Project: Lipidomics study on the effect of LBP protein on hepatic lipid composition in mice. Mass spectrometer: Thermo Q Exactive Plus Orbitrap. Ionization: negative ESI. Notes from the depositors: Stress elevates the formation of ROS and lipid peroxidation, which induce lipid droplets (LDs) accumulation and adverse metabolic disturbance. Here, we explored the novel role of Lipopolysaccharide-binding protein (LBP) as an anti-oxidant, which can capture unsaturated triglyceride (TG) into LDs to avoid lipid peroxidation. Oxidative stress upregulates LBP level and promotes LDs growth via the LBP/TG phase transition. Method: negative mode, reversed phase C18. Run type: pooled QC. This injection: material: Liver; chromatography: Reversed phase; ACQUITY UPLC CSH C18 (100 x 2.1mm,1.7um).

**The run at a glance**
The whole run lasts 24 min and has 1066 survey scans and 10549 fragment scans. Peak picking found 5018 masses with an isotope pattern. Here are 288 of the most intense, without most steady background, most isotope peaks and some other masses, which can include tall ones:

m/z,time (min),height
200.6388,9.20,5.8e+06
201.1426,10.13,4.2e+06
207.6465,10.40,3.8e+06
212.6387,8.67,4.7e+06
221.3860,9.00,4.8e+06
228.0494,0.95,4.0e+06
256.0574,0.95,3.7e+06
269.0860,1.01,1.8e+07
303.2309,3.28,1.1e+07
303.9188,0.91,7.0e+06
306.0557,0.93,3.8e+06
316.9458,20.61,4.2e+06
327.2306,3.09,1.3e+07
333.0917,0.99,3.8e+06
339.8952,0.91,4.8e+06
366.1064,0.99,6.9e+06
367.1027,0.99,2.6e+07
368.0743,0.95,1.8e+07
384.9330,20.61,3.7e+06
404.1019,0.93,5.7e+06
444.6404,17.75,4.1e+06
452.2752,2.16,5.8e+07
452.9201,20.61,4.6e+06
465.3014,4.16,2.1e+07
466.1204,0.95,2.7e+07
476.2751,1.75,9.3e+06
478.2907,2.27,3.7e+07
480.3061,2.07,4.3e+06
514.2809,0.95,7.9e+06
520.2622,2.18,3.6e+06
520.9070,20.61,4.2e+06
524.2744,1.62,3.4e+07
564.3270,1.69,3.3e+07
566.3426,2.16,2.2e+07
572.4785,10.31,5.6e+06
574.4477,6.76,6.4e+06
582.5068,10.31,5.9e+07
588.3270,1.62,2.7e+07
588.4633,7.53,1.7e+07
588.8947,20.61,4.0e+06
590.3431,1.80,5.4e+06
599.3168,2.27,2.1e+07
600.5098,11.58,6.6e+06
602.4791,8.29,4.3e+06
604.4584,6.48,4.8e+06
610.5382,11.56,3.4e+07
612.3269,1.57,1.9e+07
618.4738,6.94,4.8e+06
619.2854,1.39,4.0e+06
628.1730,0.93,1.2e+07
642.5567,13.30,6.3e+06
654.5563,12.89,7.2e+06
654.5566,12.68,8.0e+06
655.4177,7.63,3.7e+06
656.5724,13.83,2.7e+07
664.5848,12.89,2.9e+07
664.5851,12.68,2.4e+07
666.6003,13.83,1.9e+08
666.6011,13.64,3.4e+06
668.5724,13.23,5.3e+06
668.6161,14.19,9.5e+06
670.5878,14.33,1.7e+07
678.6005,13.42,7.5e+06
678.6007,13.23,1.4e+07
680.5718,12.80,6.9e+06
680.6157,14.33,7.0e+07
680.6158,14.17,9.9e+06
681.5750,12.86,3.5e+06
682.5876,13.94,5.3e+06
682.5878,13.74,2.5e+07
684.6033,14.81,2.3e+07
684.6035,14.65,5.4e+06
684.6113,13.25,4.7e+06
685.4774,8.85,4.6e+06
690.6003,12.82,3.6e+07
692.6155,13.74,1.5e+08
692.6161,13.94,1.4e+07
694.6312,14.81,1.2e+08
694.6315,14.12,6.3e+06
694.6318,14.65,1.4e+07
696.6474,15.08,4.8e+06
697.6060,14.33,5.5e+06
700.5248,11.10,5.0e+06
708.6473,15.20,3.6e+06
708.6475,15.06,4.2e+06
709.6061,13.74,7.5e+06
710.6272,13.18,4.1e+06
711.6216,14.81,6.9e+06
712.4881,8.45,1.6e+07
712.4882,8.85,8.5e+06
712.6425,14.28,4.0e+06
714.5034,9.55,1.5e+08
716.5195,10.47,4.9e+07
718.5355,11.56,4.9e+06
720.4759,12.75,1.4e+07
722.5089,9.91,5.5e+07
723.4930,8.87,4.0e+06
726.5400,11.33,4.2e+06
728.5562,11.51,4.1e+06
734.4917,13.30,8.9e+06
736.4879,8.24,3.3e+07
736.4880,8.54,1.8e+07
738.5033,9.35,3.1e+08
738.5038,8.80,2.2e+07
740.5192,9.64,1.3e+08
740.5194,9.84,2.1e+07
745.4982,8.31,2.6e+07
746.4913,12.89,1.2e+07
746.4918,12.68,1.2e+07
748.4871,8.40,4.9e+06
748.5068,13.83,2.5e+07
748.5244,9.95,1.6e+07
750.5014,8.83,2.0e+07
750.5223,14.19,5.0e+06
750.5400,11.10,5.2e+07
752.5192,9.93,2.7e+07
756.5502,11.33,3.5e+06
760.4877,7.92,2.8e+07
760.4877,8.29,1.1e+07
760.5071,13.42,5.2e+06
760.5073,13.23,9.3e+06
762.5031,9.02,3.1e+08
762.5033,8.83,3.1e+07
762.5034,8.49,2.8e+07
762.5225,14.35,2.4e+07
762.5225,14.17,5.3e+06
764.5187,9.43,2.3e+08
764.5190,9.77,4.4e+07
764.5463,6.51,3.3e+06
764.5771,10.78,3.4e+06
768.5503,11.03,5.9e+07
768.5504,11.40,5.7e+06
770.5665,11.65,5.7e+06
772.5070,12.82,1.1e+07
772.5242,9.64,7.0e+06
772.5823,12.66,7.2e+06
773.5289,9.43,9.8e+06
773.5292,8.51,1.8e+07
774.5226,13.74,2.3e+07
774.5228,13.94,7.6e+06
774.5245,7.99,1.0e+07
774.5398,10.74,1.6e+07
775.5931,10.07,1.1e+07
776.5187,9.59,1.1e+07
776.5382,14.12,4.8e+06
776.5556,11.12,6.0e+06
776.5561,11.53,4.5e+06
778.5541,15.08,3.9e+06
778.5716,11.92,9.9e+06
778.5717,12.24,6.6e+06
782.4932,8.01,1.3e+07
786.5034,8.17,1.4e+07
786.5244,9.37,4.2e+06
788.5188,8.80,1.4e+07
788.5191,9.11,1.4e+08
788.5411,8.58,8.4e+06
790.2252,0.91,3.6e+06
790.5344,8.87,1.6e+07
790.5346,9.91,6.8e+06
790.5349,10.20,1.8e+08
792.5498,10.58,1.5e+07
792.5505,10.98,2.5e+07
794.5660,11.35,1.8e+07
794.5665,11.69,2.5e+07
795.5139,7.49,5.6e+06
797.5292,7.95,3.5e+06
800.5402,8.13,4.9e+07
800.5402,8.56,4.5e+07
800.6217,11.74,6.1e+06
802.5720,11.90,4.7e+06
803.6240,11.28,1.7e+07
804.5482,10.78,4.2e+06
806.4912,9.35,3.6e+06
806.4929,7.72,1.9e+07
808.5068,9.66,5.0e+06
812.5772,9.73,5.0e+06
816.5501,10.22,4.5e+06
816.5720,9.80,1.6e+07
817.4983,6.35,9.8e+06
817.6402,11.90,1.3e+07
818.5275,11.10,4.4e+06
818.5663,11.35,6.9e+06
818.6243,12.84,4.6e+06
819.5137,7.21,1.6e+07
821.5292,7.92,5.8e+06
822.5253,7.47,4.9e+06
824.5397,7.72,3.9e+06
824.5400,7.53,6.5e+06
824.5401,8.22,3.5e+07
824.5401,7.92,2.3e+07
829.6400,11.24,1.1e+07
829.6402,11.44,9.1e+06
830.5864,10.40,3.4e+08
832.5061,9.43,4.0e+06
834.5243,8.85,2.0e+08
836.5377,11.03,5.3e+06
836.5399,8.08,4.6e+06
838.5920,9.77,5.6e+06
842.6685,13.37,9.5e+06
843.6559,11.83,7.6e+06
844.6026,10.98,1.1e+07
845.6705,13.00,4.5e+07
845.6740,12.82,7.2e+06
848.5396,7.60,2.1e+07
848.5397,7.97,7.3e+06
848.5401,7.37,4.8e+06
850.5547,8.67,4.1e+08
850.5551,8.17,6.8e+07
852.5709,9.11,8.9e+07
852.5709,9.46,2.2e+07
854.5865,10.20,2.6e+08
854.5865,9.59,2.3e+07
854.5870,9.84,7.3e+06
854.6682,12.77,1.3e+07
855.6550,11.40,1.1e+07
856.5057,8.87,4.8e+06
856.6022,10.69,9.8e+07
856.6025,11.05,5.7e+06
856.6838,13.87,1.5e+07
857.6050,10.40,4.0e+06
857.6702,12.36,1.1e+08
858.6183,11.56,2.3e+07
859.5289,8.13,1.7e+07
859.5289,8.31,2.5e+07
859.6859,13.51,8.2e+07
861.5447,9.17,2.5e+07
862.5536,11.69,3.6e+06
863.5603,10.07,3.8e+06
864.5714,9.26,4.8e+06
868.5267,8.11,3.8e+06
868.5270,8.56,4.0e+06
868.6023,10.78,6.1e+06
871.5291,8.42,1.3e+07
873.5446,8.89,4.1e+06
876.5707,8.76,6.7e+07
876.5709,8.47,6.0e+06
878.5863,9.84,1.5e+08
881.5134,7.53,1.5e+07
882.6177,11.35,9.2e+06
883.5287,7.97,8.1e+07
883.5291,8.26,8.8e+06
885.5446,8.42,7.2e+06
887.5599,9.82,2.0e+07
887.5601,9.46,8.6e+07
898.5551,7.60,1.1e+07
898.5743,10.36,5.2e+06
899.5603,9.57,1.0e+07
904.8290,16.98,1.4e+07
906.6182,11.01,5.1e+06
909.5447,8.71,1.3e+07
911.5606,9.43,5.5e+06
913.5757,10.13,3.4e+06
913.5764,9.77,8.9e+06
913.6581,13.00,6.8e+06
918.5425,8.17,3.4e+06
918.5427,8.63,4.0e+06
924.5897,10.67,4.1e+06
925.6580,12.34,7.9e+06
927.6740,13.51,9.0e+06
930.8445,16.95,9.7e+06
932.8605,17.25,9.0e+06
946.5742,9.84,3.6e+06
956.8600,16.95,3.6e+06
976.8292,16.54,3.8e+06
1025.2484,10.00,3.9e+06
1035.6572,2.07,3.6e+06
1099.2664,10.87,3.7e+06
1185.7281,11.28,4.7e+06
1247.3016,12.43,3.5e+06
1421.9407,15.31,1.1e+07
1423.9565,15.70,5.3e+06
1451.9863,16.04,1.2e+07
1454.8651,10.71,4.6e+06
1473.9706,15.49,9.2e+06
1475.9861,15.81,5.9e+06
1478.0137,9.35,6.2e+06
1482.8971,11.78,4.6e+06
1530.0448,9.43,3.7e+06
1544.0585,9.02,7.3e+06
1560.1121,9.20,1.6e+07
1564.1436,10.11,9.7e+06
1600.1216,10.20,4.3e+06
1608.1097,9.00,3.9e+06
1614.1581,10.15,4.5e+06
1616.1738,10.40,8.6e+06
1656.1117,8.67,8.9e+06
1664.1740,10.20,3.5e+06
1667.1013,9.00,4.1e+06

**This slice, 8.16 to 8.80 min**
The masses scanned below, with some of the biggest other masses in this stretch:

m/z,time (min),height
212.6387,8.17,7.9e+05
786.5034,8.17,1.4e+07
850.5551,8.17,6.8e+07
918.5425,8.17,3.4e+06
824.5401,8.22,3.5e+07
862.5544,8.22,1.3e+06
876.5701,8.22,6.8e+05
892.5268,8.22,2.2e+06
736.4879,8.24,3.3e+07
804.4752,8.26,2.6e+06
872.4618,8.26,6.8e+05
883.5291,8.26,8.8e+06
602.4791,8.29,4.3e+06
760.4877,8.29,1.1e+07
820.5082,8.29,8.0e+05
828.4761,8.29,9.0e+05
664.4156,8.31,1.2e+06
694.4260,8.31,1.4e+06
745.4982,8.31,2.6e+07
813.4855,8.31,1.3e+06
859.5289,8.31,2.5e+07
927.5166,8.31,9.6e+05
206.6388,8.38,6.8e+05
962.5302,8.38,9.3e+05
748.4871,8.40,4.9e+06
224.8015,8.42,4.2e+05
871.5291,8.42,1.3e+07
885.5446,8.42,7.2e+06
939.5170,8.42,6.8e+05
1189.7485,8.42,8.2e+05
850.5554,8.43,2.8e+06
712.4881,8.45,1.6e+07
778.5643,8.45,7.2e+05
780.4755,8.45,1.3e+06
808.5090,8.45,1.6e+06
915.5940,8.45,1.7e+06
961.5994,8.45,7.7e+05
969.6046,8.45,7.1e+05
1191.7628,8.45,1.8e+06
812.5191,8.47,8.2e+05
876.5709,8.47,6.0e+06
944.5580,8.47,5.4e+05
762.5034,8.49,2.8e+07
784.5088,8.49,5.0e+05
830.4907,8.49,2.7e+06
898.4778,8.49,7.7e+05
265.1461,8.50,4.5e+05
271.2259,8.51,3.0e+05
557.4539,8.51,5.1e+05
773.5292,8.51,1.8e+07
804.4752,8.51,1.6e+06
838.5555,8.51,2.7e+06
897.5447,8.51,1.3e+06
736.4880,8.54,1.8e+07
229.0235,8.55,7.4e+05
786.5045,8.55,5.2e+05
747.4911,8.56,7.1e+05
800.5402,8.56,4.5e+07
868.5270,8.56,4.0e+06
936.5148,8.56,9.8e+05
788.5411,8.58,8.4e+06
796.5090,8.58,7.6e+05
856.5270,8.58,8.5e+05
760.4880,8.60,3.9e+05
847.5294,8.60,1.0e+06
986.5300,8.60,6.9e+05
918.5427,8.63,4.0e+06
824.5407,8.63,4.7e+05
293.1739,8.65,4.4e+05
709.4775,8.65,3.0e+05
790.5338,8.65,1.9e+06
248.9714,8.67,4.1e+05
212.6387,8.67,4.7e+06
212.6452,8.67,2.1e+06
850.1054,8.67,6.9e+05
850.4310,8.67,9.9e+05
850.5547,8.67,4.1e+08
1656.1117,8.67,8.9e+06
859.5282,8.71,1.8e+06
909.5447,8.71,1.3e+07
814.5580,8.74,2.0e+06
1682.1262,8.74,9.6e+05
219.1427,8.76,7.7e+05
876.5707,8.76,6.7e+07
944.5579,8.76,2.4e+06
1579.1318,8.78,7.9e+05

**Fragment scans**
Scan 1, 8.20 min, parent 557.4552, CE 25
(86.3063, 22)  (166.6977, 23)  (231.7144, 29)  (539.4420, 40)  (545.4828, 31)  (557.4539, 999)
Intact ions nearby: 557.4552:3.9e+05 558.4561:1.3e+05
Ion formula C36H61O4-; adduct and structure open. A better scan would help confirm this.

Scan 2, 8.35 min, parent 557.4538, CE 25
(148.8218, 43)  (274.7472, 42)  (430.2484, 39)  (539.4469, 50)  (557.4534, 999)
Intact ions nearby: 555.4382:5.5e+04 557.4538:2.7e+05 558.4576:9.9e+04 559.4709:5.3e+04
Tentative composition C36H61O4-.

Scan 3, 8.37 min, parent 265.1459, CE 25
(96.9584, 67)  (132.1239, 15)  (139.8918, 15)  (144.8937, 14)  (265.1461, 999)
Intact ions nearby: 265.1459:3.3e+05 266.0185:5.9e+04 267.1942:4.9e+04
Ion formula C12H25O4S-; adduct and structure open. A better scan would help confirm this.

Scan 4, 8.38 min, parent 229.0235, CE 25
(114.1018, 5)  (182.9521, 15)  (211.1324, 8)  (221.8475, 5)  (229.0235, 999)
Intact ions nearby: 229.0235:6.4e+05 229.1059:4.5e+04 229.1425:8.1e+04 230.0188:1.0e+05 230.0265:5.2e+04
Likely inorganic or metal-containing ion. A better scan would help confirm this.

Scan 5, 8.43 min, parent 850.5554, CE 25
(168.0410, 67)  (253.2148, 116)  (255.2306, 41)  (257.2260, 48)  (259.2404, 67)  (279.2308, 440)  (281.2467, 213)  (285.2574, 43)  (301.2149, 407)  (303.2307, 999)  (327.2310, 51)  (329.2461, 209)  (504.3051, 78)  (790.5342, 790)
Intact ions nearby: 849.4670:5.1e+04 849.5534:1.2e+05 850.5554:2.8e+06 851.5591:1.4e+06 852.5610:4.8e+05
Fragments are those of a phosphatidylcholine. Mass fits PC 38:6, C46H80NO8P, as [M+HCOO]-. Only the total of carbons and double bonds is known.
Peak assignments: 168.0410 C4H11NO4P-; 253.2148 C16H29O2-; 255.2306 C16H31O2-; 257.2260 C19H29-; 259.2404 C19H31-; 279.2308 C18H31O2-; 281.2467 C18H33O2-; 285.2574 C21H33-; 301.2149 C20H29O2-; 303.2307 C20H31O2-; 327.2310 C22H31O2-; 329.2461 C22H33O2-; 504.3051 C25H47NO7P-; 790.5342 C45H77NO8P- (C2H4O2 lost)

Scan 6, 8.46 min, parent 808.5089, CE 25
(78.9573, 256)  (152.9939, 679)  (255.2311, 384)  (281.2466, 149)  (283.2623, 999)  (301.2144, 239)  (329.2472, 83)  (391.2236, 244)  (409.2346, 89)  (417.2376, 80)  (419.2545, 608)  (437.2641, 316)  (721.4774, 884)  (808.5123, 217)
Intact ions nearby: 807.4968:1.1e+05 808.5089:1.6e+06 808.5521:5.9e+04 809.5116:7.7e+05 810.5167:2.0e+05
Level 3: PS 38:5 | C44H76NO10P | [M-H]-.
Peak assignments: 152.9939 C3H6O5P-; 255.2311 C16H31O2-; 281.2466 C18H33O2-; 283.2623 C18H35O2-; 301.2144 C20H29O2-; 391.2236 C19H36O6P-; 409.2346 C26H33O4-; 417.2376 C21H38O6P-; 419.2545 C21H40O6P-; 437.2641 C21H42O7P-; 721.4774 C41H70O8P- (C3H5NO2 lost); 808.5123 C44H75NO10P- precursor

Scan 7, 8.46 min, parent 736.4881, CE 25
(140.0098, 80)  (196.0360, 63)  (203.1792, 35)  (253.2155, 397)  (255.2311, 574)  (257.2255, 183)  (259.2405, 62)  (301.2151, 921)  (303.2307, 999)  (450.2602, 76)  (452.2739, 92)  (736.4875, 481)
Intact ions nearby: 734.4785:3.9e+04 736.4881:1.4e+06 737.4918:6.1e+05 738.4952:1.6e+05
Fragments are those of a phosphatidylethanolamine. Mass fits PE 36:5, C41H72NO8P, as [M-H]-. Only the total of carbons and double bonds is known.
Peak assignments: 140.0098 C2H7NO4P-; 196.0360 C5H11NO5P-; 253.2155 C16H29O2-; 255.2311 C16H31O2-; 257.2255 C19H29-; 259.2405 C19H31-; 301.2151 C20H29O2-; 303.2307 C20H31O2-; 450.2602 C21H41NO7P-; 452.2739 C21H43NO7P-; 736.4875 C41H71NO8P- precursor

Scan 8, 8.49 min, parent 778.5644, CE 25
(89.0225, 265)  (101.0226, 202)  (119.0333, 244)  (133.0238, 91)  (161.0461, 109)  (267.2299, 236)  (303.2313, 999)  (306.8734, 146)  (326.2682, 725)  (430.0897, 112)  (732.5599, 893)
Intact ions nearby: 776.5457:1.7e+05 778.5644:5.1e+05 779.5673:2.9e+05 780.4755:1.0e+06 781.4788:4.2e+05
Tentative composition C41H80NO12-.
Peak assignments: 119.0333 C4H7O4-; 161.0461 C9H7NO2-•; 267.2299 C17H31O2-; 303.2313 C20H31O2-; 326.2682 C19H36NO3-

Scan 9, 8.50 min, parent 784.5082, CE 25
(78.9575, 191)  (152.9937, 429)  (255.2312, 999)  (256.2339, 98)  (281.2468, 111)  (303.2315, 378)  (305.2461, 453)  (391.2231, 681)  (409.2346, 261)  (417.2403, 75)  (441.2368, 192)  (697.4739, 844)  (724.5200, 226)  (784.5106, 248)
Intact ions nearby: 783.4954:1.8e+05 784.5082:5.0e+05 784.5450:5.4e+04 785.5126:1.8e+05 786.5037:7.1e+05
Level 3: PS 16:0_20:3 | C42H76NO10P | [M-H]-. Double-bond positions are not determined.
Peak assignments: 78.9575 O3P-; 152.9937 C3H6O5P-; 255.2312 C16H31O2-; 281.2468 C18H33O2-; 303.2315 C20H31O2-; 305.2461 C20H33O2-; 391.2231 C19H36O6P-; 409.2346 C26H33O4-; 417.2403 C28H33O3-; 441.2368 C23H38O6P-; 784.5106 C42H75NO10P- precursor

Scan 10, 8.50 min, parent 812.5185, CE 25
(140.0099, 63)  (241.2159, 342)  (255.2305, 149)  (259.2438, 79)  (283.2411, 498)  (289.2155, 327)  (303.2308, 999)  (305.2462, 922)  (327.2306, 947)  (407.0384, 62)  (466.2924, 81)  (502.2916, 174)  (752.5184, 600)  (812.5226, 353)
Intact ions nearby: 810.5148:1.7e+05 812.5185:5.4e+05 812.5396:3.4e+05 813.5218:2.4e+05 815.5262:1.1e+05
PE 20:3_22:6, C47H76NO8P, [M-H]-; phosphatidylethanolamine by its class-specific fragments.
Peak assignments: 140.0099 C2H7NO4P-; 241.2159 C15H29O2-; 255.2305 C16H31O2-; 283.2411 C21H31-; 289.2155 C19H29O2-; 303.2308 C20H31O2-; 305.2462 C20H33O2-; 327.2306 C22H31O2-; 466.2924 C29H40NO4-; 812.5226 C47H75NO8P- precursor

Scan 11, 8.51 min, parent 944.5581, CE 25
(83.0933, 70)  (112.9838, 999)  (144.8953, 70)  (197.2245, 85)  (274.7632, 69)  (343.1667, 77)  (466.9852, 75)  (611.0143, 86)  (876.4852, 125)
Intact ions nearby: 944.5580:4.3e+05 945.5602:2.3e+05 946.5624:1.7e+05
Tentative composition C50H84NNaO12P-. This ion alone may not settle the call.
Peak assignments: 112.9838 C2H2NaO4-; 343.1667 C24H23O2-

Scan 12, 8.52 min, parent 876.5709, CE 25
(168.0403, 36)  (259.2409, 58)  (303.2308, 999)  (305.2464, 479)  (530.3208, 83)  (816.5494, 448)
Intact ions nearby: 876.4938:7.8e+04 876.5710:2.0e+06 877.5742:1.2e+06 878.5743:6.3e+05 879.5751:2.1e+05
Level 3: PC 20:3_20:4 | C48H82NO8P | [M+HCOO]-.
Peak assignments: 259.2409 C19H31-; 303.2308 C20H31O2-; 305.2464 C20H33O2-; 530.3208 C27H49NO7P-; 816.5494 C47H79NO8P- (C2H4O2 lost)

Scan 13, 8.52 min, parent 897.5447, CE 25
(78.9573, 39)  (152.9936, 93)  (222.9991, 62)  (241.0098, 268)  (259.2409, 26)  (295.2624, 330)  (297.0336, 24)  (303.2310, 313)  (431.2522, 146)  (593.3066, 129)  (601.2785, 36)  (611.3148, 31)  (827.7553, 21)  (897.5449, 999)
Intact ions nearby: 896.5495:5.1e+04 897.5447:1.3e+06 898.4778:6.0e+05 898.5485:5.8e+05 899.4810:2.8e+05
PI 19:1_20:4, C48H83O13P, [M-H]-; phosphatidylinositol by its class-specific fragments.
Peak assignments: 222.9991 C6H8O7P-; 241.0098 C6H10O8P-; 259.2409 C19H31-; 295.2624 C19H35O2-; 303.2310 C20H31O2-; 431.2522 C22H40O6P-; 593.3066 C28H50O11P-; 611.3148 C28H52O12P-; 897.5449 C48H82O13P- precursor

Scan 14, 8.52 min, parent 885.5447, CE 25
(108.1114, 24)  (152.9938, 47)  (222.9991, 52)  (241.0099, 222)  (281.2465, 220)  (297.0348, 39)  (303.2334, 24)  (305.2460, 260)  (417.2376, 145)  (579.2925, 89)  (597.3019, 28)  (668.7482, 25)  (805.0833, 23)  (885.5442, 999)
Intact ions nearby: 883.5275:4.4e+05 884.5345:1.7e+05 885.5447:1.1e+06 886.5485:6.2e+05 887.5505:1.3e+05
phosphatidylinositol; PI 18:1_20:3; C47H83O13P; [M-H]-.
Peak assignments: 152.9938 C3H6O5P-; 222.9991 C6H8O7P-; 241.0099 C6H10O8P-; 281.2465 C18H33O2-; 305.2460 C20H33O2-; 417.2376 C21H38O6P-; 885.5442 C47H82O13P- precursor

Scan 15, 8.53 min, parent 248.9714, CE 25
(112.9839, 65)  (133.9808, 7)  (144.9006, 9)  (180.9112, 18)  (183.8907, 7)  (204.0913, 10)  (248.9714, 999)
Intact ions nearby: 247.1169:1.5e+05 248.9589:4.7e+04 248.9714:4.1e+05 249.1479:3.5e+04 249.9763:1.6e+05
Likely inorganic or metal-containing ion.

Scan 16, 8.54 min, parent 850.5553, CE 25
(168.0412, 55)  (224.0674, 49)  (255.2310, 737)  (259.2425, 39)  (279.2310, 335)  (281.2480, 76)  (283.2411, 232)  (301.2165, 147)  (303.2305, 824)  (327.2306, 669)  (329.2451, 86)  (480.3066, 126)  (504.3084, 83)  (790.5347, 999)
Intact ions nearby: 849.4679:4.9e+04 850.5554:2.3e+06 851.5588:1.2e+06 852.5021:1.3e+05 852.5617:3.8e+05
phosphatidylcholine; PC 38:6; C46H80NO8P; [M+HCOO]-.
Peak assignments: 168.0412 C4H11NO4P-; 224.0674 C7H15NO5P-; 255.2310 C16H31O2-; 279.2310 C18H31O2-; 283.2411 C21H31-; 303.2305 C20H31O2-; 327.2306 C22H31O2-; 480.3066 C23H47NO7P-; 790.5347 C45H77NO8P- (C2H4O2 lost)

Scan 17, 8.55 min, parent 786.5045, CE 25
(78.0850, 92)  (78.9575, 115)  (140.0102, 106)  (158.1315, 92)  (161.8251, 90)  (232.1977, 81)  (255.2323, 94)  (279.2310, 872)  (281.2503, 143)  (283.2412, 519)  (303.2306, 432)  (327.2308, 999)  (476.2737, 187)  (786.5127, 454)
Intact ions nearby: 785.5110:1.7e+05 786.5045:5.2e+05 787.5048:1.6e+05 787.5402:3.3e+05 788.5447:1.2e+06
Lipid: PE 40:8 (C45H74NO8P, [M-H]-).
Peak assignments: 78.9575 O3P-; 140.0102 C2H7NO4P-; 279.2310 C18H31O2-; 283.2412 C21H31-; 303.2306 C20H31O2-; 327.2308 C22H31O2-; 476.2737 C23H43NO7P-

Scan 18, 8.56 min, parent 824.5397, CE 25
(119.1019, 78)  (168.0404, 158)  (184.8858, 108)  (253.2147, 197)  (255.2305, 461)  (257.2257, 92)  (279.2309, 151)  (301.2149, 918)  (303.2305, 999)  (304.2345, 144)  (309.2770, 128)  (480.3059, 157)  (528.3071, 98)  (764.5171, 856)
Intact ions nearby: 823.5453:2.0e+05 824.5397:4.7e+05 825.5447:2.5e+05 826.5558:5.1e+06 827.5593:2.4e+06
phosphatidylcholine; PC 36:5; C44H78NO8P; [M+HCOO]-.
Peak assignments: 253.2147 C16H29O2-; 255.2305 C16H31O2-; 257.2257 C19H29-; 279.2309 C18H31O2-; 301.2149 C20H29O2-; 303.2305 C20H31O2-; 309.2770 C20H37O2-; 480.3059 C23H47NO7P-; 528.3071 C27H47NO7P-; 764.5171 C43H75NO8P- (C2H4O2 lost)

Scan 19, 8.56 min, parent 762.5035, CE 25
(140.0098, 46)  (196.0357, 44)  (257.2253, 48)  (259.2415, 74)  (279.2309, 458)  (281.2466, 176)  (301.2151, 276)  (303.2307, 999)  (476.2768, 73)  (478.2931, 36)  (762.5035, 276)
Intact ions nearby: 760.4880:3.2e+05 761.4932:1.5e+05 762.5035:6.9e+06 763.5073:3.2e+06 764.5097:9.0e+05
Fragments are those of a phosphatidylethanolamine. Mass fits PE 38:6, C43H74NO8P, as [M-H]-. Only the total of carbons and double bonds is known.
Peak assignments: 196.0357 C5H11NO5P-; 257.2253 C19H29-; 259.2415 C19H31-; 279.2309 C18H31O2-; 281.2466 C18H33O2-; 301.2151 C20H29O2-; 303.2307 C20H31O2-; 762.5035 C43H73NO8P- precursor

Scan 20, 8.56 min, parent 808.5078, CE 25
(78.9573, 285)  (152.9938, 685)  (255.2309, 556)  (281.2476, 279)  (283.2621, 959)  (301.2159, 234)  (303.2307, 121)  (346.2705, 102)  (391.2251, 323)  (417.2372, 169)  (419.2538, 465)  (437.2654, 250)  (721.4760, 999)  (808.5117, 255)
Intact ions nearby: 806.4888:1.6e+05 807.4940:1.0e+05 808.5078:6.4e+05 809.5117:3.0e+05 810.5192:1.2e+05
phosphatidylserine; PS 38:5; C44H76NO10P; [M-H]-.
Peak assignments: 152.9938 C3H6O5P-; 255.2309 C16H31O2-; 283.2621 C18H35O2-; 301.2159 C20H29O2-; 303.2307 C20H31O2-; 391.2251 C26H31O3-; 417.2372 C21H38O6P-; 419.2538 C21H40O6P-; 721.4760 C41H70O8P- (C3H5NO2 lost); 808.5117 C44H75NO10P- precursor

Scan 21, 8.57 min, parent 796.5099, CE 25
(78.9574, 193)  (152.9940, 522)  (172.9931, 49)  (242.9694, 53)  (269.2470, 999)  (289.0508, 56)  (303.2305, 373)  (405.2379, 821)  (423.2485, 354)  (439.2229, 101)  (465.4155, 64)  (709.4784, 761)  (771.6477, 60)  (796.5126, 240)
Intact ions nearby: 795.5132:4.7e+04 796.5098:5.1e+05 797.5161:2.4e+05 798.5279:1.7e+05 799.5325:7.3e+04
Lipid: PS 17:0_20:4 (C43H76NO10P, [M-H]-). Double-bond positions are not determined.
Peak assignments: 152.9940 C3H6O5P-; 269.2470 C17H33O2-; 303.2305 C20H31O2-; 405.2379 C20H38O6P-; 423.2485 C20H40O7P-; 439.2229 C23H36O6P-; 796.5126 C43H75NO10P- precursor

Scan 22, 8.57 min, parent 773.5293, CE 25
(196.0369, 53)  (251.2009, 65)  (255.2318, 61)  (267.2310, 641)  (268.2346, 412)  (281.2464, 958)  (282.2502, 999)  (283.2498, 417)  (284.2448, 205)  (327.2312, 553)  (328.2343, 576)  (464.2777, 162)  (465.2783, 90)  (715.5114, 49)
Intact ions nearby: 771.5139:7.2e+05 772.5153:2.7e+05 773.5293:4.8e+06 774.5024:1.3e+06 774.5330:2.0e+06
Level 3: PG 18:1_18:1 | C42H79O10P | [M-H]-.
Peak assignments: 255.2318 C16H31O2-; 267.2310 C17H31O2-; 281.2464 C18H33O2-; 327.2312 C22H31O2-

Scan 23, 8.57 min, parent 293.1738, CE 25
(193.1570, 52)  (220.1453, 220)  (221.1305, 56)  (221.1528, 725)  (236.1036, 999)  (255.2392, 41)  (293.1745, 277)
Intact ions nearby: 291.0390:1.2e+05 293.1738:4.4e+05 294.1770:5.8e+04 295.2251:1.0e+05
Ion C17H25O4-, likely [M-H]- of C17H26O4; structure open.
Chance of each structure for C17H26O4 [M-H]-: CC(C)(C)C1=CC(O)(CCC(=O)O)C=C(C(C)(C)C)C1=O, p=0.37; CCOC(=O)C1=CC(O)(C(C)(C)C)C(=O)C(C(C)(C)C)=C1, p=0.04; (3,5-ditert-butyl-4-hydroxyphenyl) 3-hydroxypropanoate, CC(C)(C)c1cc(OC(=O)CCO)cc(C(C)(C)C)c1O, p=0.04; other, p=0.55
Peak assignments: 220.1453 C14H20O2-•; 221.1528 C14H21O2- (C3H4O2 lost); 236.1036 C13H16O4-•; 293.1745 C17H25O4- precursor

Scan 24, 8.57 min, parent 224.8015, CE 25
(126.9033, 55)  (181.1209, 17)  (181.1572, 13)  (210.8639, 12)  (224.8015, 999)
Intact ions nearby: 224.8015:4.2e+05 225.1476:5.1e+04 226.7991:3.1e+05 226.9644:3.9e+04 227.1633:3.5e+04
Likely inorganic or metal-containing ion. A better scan would help confirm this.

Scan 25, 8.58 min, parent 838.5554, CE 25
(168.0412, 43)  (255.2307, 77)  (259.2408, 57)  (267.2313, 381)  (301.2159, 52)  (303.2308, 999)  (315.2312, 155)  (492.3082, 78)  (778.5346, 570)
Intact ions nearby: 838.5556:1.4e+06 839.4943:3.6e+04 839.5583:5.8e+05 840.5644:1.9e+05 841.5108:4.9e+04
PC 17:1_20:4, C45H80NO8P, [M+HCOO]-; phosphatidylcholine by its class-specific fragments.
Peak assignments: 168.0412 C4H11NO4P-; 255.2307 C16H31O2-; 259.2408 C19H31-; 267.2313 C17H31O2-; 301.2159 C20H29O2-; 303.2308 C20H31O2-; 315.2312 C21H31O2-; 778.5346 C44H77NO8P- (C2H4O2 lost)

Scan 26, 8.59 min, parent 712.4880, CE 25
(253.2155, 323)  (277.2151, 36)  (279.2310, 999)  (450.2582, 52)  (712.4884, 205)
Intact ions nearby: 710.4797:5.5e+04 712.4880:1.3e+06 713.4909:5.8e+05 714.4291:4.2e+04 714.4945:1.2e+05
phosphatidylethanolamine; PE 16:1_18:2; C39H72NO8P; [M-H]-. Chain lengths come from the fragments; sn-positions and double-bond positions are open.
Peak assignments: 253.2155 C16H29O2-; 279.2310 C18H31O2-; 450.2582 C21H41NO7P-; 712.4884 C39H71NO8P- precursor

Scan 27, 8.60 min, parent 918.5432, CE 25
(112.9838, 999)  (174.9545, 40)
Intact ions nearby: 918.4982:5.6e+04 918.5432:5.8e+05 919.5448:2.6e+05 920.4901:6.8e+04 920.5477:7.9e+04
Ion formula C48H82NNaO12P-; adduct and structure open. This ion alone may not settle the call.
Peak assignments: 112.9838 C2H2NaO4-

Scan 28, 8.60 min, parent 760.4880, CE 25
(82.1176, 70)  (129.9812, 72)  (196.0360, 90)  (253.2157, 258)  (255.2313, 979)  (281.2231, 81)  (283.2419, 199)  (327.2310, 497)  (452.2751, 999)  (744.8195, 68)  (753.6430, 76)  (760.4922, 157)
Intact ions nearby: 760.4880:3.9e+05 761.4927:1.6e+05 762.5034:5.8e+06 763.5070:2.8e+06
The fragments point to phosphatidylethanolamine: PE 16:1_22:6, C43H72NO8P, [M-H]-.
Peak assignments: 196.0360 C5H11NO5P-; 253.2157 C16H29O2-; 255.2313 C16H31O2-; 281.2231 C14H34O3P-; 283.2419 C21H31-; 327.2310 C22H31O2-; 452.2751 C21H43NO7P-; 760.4922 C43H71NO8P- precursor

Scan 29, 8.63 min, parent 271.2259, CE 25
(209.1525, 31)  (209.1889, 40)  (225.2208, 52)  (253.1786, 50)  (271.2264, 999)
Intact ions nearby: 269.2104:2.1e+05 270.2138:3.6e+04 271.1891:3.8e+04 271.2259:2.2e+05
Ion formula C16H31O3-; adduct and structure open.
Peak assignments: 209.1525 C13H21O2-; 209.1889 C14H25O- (C2H6O2 lost); 225.2208 C15H29O- (CH2O2 lost); 271.2264 C16H31O3- precursor

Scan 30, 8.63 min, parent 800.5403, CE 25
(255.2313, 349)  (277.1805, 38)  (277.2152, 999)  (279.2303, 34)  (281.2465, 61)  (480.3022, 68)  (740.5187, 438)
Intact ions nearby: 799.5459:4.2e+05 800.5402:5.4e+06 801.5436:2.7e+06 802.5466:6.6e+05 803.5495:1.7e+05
The fragments point to phosphatidylcholine: PC 16:0_18:3, C42H78NO8P, [M+HCOO]-.
Peak assignments: 255.2313 C16H31O2-; 277.2152 C18H29O2-; 281.2465 C18H33O2-; 740.5187 C41H75NO8P- (C2H4O2 lost)

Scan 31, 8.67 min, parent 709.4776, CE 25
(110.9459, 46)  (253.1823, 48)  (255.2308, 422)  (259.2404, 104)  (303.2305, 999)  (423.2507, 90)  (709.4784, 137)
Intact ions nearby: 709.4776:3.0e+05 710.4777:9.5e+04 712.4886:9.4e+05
Ion C40H70O8P-, likely [M-H]- of C40H71O8P; structure open.
Chance of each structure for C40H71O8P [M-H]-: CCCCCC=CCC=CCC=CCC=CCCCC(=O)OC(COC(=O)CCCCCCCCCCCCCCC)COP(=O)(O)OC (in silico), p=0.16; CCC=CCC=CCC=CCCCCCCCC(=O)OC(COC(=O)CCCCCCCC=CCCCCCCCC)COP(=O)(O)OC, p=0.11; CCCCCC=CCC=CCC=CCC=CCCCC(=O)OC(COC(=O)CCCCCCCCCCCCCCC)COP(=O)(O)CO, p=0.04; CCCCC=CCCCCCCCC(=O)OCC(COP(=O)(O)OC)OC(=O)CCCCCCCCC=CCC=CCC=CCCCCC, p=0.04; CCC=CCC=CCC=CCC=CCCCCCCC(=O)OC(COC(=O)CCCCCCCCCCCCCC)COP(=O)(O)OCC, p=0.04; other, p=0.61
Peak assignments: 255.2308 C16H31O2-; 259.2404 C19H31-; 303.2305 C20H31O2-; 709.4784 C40H70O8P- precursor

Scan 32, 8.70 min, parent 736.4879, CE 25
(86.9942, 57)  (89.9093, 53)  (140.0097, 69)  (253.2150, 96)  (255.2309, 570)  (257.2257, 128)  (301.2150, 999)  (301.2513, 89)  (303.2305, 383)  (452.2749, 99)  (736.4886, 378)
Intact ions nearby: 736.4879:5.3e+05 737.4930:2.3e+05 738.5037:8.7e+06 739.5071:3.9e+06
[M-H]- of PE 16:0_20:5, C41H72NO8P (rule-based lipid annotation).
Peak assignments: 253.2150 C16H29O2-; 255.2309 C16H31O2-; 257.2257 C19H29-; 301.2150 C20H29O2-; 301.2513 C21H33O-; 303.2305 C20H31O2-; 452.2749 C21H43NO7P-; 736.4886 C41H71NO8P- precursor

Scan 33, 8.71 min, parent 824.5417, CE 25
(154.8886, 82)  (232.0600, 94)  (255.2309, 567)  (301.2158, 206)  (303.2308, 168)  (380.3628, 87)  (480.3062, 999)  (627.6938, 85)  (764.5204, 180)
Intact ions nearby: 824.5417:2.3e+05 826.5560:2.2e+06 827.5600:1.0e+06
Level 3: PC 16:0_20:5 | C44H78NO8P | [M+HCOO]-. Double-bond positions are not determined.
Peak assignments: 232.0600 C12H10NO4-; 255.2309 C16H31O2-; 301.2158 C20H29O2-; 303.2308 C20H31O2-; 480.3062 C23H47NO7P-

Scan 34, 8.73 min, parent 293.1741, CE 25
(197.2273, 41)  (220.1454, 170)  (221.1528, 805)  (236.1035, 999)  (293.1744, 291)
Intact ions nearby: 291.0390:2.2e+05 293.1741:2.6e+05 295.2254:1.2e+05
Ion C17H25O4-, likely [M-H]- of C17H26O4; structure open.
Chance of each structure for C17H26O4 [M-H]-: CC(C)(C)C1=CC(O)(CCC(=O)O)C=C(C(C)(C)C)C1=O, p=0.37; CCOC(=O)C1=CC(O)(C(C)(C)C)C(=O)C(C(C)(C)C)=C1, p=0.04; (3,5-ditert-butyl-4-hydroxyphenyl) 3-hydroxypropanoate, CC(C)(C)c1cc(OC(=O)CCO)cc(C(C)(C)C)c1O, p=0.04; other, p=0.55
Peak assignments: 220.1454 C14H20O2-•; 221.1528 C14H21O2- (C3H4O2 lost); 236.1035 C13H16O4-•; 293.1744 C17H25O4- precursor

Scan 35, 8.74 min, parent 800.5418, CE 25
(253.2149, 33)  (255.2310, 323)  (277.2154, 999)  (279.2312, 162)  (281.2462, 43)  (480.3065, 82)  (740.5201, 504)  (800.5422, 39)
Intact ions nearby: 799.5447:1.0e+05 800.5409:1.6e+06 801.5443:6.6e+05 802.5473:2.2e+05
Fragments are those of a phosphatidylcholine. Mass fits PC 16:0_18:3, C42H78NO8P, as [M+HCOO]-.
Peak assignments: 255.2310 C16H31O2-; 277.2154 C18H29O2-; 279.2312 C18H31O2-; 281.2462 C18H33O2-; 480.3065 C23H47NO7P-; 740.5201 C41H75NO8P- (C2H4O2 lost); 800.5422 C43H79NO10P- precursor

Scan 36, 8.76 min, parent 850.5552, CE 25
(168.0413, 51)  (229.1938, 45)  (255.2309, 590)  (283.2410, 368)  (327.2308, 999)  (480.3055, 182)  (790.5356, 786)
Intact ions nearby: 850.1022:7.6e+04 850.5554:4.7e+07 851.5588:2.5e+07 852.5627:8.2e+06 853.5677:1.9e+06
PC 16:0_22:6, C46H80NO8P, [M+HCOO]-; phosphatidylcholine by its class-specific fragments. Double-bond positions are not determined.
Peak assignments: 168.0413 C4H11NO4P-; 229.1938 C17H25-; 255.2309 C16H31O2-; 283.2410 C21H31-; 327.2308 C22H31O2-; 480.3055 C23H47NO7P-; 790.5356 C45H77NO8P- (C2H4O2 lost)

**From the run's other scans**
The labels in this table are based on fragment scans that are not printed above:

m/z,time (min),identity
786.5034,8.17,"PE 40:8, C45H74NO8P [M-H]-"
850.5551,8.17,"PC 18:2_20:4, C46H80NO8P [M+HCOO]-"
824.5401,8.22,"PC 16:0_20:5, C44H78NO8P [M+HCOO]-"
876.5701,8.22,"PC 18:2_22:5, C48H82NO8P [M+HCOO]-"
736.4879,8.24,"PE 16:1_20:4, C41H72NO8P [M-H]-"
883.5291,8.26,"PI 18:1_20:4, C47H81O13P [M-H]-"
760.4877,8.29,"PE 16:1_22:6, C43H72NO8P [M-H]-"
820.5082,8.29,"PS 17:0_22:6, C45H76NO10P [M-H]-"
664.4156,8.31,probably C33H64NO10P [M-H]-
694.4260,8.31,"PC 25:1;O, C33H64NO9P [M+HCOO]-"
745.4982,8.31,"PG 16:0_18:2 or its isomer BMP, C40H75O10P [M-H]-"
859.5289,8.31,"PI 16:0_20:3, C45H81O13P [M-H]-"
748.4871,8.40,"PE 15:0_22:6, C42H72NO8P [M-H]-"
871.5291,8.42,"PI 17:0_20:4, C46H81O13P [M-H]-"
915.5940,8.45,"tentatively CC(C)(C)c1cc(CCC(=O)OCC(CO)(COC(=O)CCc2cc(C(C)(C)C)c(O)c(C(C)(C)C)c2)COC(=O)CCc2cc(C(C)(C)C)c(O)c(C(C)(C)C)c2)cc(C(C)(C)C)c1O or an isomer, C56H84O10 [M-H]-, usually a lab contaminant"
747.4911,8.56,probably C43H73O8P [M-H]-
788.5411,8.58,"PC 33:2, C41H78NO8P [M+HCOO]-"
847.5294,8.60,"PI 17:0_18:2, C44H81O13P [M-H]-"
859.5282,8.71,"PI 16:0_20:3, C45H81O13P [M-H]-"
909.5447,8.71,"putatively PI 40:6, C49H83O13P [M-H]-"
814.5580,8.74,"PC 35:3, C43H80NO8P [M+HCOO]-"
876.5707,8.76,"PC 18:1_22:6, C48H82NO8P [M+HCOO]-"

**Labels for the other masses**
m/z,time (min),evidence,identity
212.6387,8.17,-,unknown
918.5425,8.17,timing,probably [M+HCOO+HCOONa]- of the molecule that gives 850.5551 (PC 18:2_20:4)
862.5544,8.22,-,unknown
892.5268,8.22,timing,probably [M+HCOO+HCOONa]- of the molecule that gives 824.5401 (PC 16:0_20:5)
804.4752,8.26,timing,probably [M-H+HCOONa]- of the molecule that gives 736.4879 (PE 16:1_20:4)
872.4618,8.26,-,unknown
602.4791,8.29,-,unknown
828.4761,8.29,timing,probably [M-H+HCOONa]- of the molecule that gives 760.4877 (PE 16:1_22:6)
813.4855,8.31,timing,probably [M-H+HCOONa]- of the molecule that gives 745.4982 (PG 16:0_18:2 or its isomer BMP)
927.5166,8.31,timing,probably [M-H+HCOONa]- of the molecule that gives 859.5289 (PI 16:0_20:3)
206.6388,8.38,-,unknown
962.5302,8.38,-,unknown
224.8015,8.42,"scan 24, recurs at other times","probably an inorganic or metal-containing ion (perhaps background, or a peak's tail)"
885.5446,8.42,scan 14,"PI 18:1_20:3, C47H83O13P [M-H]-"
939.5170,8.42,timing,probably [M-H+HCOONa]- of the molecule that gives 871.5291 (PI 17:0_20:4)
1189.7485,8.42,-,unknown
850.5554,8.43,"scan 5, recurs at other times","PC 38:6, C46H80NO8P [M+HCOO]- (perhaps background, or a peak's tail)"
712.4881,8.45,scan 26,"PE 16:1_18:2, C39H72NO8P [M-H]-"
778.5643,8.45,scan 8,tentatively C41H80NO12-
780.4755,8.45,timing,probably [M-H+HCOONa]- of the molecule that gives 712.4881 (PE 16:1_18:2)
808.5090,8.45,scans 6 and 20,"PS 38:5, C44H76NO10P [M-H]-"
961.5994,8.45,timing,"probably [M+HCOO]- of the molecule that gives 915.5940 (C56H84O10), usually a lab contaminant"
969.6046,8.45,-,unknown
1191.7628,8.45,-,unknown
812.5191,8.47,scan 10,"PE 20:3_22:6, C47H76NO8P [M-H]-"
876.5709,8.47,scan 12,"PC 20:3_20:4, C48H82NO8P [M+HCOO]-"
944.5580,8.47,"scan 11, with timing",probably [M+HCOO+HCOONa]- of the molecule that gives 876.5709 (PC 20:3_20:4)
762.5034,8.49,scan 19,"PE 38:6, C43H74NO8P [M-H]-"
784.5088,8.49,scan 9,"PS 16:0_20:3, C42H76NO10P [M-H]-"
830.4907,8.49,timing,probably [M-H+HCOONa]- of the molecule that gives 762.5034 (PE 38:6)
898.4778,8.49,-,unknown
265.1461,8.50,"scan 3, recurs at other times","probably C12H25O4S- (perhaps background, or a peak's tail)"
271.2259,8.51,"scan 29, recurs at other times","C16H31O3- (perhaps background, or a peak's tail)"
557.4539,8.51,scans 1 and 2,probably C36H61O4-
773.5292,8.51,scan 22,"PG 18:1_18:1 or its isomer BMP, C42H79O10P [M-H]-"
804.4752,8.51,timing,probably [M-H+HCOONa]- of the molecule that gives 736.4880 (PE 36:5)
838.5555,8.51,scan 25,"PC 17:1_20:4, C45H80NO8P [M+HCOO]-"
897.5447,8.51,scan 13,"PI 19:1_20:4, C48H83O13P [M-H]-"
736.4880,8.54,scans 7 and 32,"PE 36:5, C41H72NO8P [M-H]-"
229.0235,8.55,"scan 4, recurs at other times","probably an inorganic or metal-containing ion (perhaps background, or a peak's tail)"
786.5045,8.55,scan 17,"PE 40:8, C45H74NO8P [M-H]-"
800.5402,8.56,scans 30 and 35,"PC 16:0_18:3, C42H78NO8P [M+HCOO]-"
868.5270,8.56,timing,probably [M+HCOO+HCOONa]- of the molecule that gives 800.5402 (PC 16:0_18:3)
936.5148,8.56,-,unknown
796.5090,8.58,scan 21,"PS 17:0_20:4, C43H76NO10P [M-H]-"
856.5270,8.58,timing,probably [M+HCOO+HCOONa]- of the molecule that gives 788.5411 (PC 33:2)
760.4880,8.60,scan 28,"PE 16:1_22:6, C43H72NO8P [M-H]-"
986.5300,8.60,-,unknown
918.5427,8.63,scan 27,probably C48H82NNaO12P-
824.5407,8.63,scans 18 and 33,"PC 36:5, C44H78NO8P [M+HCOO]-"
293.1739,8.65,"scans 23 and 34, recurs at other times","probably C17H26O4 [M-H]- (perhaps background, or a peak's tail)"
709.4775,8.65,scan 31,probably C40H71O8P [M-H]-
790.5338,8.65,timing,probably an in-source fragment of the molecule that gives 850.5547 (PC 38:6)
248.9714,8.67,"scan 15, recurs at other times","probably an inorganic or metal-containing ion (perhaps background, or a peak's tail)"
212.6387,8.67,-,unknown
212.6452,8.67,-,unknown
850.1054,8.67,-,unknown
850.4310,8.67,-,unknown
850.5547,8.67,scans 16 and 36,"PC 38:6, C46H80NO8P [M+HCOO]-"
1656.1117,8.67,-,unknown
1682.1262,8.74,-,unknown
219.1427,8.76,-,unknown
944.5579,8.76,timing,probably [M+HCOO+HCOONa]- of the molecule that gives 876.5707 (PC 18:1_22:6)
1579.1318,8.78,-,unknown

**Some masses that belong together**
- At 8.17 min, 2 masses probably come from one molecule, PC 18:2_20:4 (C46H80NO8P): 850.5551 [M+HCOO]- and 918.5425 [M+HCOO+HCOONa]-.
- At 8.22 min, 2 masses probably come from one molecule, PC 16:0_20:5 (C44H78NO8P): 824.5401 [M+HCOO]- and 892.5268 [M+HCOO+HCOONa]-.
- At 8.24 min, 2 masses probably come from one molecule, PE 16:1_20:4 (C41H72NO8P): 736.4879 [M-H]- and 804.4752 [M-H+HCOONa]-.
- At 8.29 min, 2 masses probably come from one molecule, PE 16:1_22:6 (C43H72NO8P): 760.4877 [M-H]- and 828.4761 [M-H+HCOONa]-.
- At 8.31 min, 2 masses probably come from one molecule, PG 16:0_18:2 or its isomer BMP (C40H75O10P): 745.4982 [M-H]- and 813.4855 [M-H+HCOONa]-.
- At 8.31 min, 2 masses probably come from one molecule, PI 16:0_20:3 (C45H81O13P): 859.5289 [M-H]- and 927.5166 [M-H+HCOONa]-.
- At 8.42 min, 2 masses probably come from one molecule, PI 17:0_20:4 (C46H81O13P): 871.5291 [M-H]- and 939.5170 [M-H+HCOONa]-.
- At 8.45 min, 2 masses probably come from one molecule, PE 16:1_18:2 (C39H72NO8P): 712.4881 [M-H]- and 780.4755 [M-H+HCOONa]-.
- At 8.45 min, 2 masses probably come from one molecule, tentatively CC(C)(C)c1cc(CCC(=O)OCC(CO)(COC(=O)CCc2cc(C(C)(C)C)c(O)c(C(C)(C)C)c2)COC(=O)CCc2cc(C(C)(C)C)c(O)c(C(C)(C)C)c2)cc(C(C)(C)C)c1O or an isomer (C56H84O10), usually a lab contaminant: 915.5940 [M-H]- and 961.5994 [M+HCOO]-.
- At 8.47 min, 2 masses probably come from one molecule, PC 20:3_20:4 (C48H82NO8P): 876.5709 [M+HCOO]- and 944.5580 [M+HCOO+HCOONa]-.
- At 8.49 min, 2 masses probably come from one molecule, PE 38:6 (C43H74NO8P): 762.5034 [M-H]- and 830.4907 [M-H+HCOONa]-.
- At 8.54 min, 2 masses probably come from one molecule, PE 36:5 (C41H72NO8P): 736.4880 [M-H]- and 804.4752 [M-H+HCOONa]-.
- At 8.56 min, 2 masses probably come from one molecule, PC 16:0_18:3 (C42H78NO8P): 800.5402 [M+HCOO]- and 868.5270 [M+HCOO+HCOONa]-.
- At 8.58 min, 2 masses probably come from one molecule, PC 33:2 (C41H78NO8P): 788.5411 [M+HCOO]- and 856.5270 [M+HCOO+HCOONa]-.
- At 8.67 min, 2 masses probably come from one molecule, PC 38:6 (C46H80NO8P): 850.5547 [M+HCOO]- and 790.5338 fragment.
- At 8.76 min, 2 masses probably come from one molecule, PC 18:1_22:6 (C48H82NO8P): 876.5707 [M+HCOO]- and 944.5579 [M+HCOO+HCOONa]-.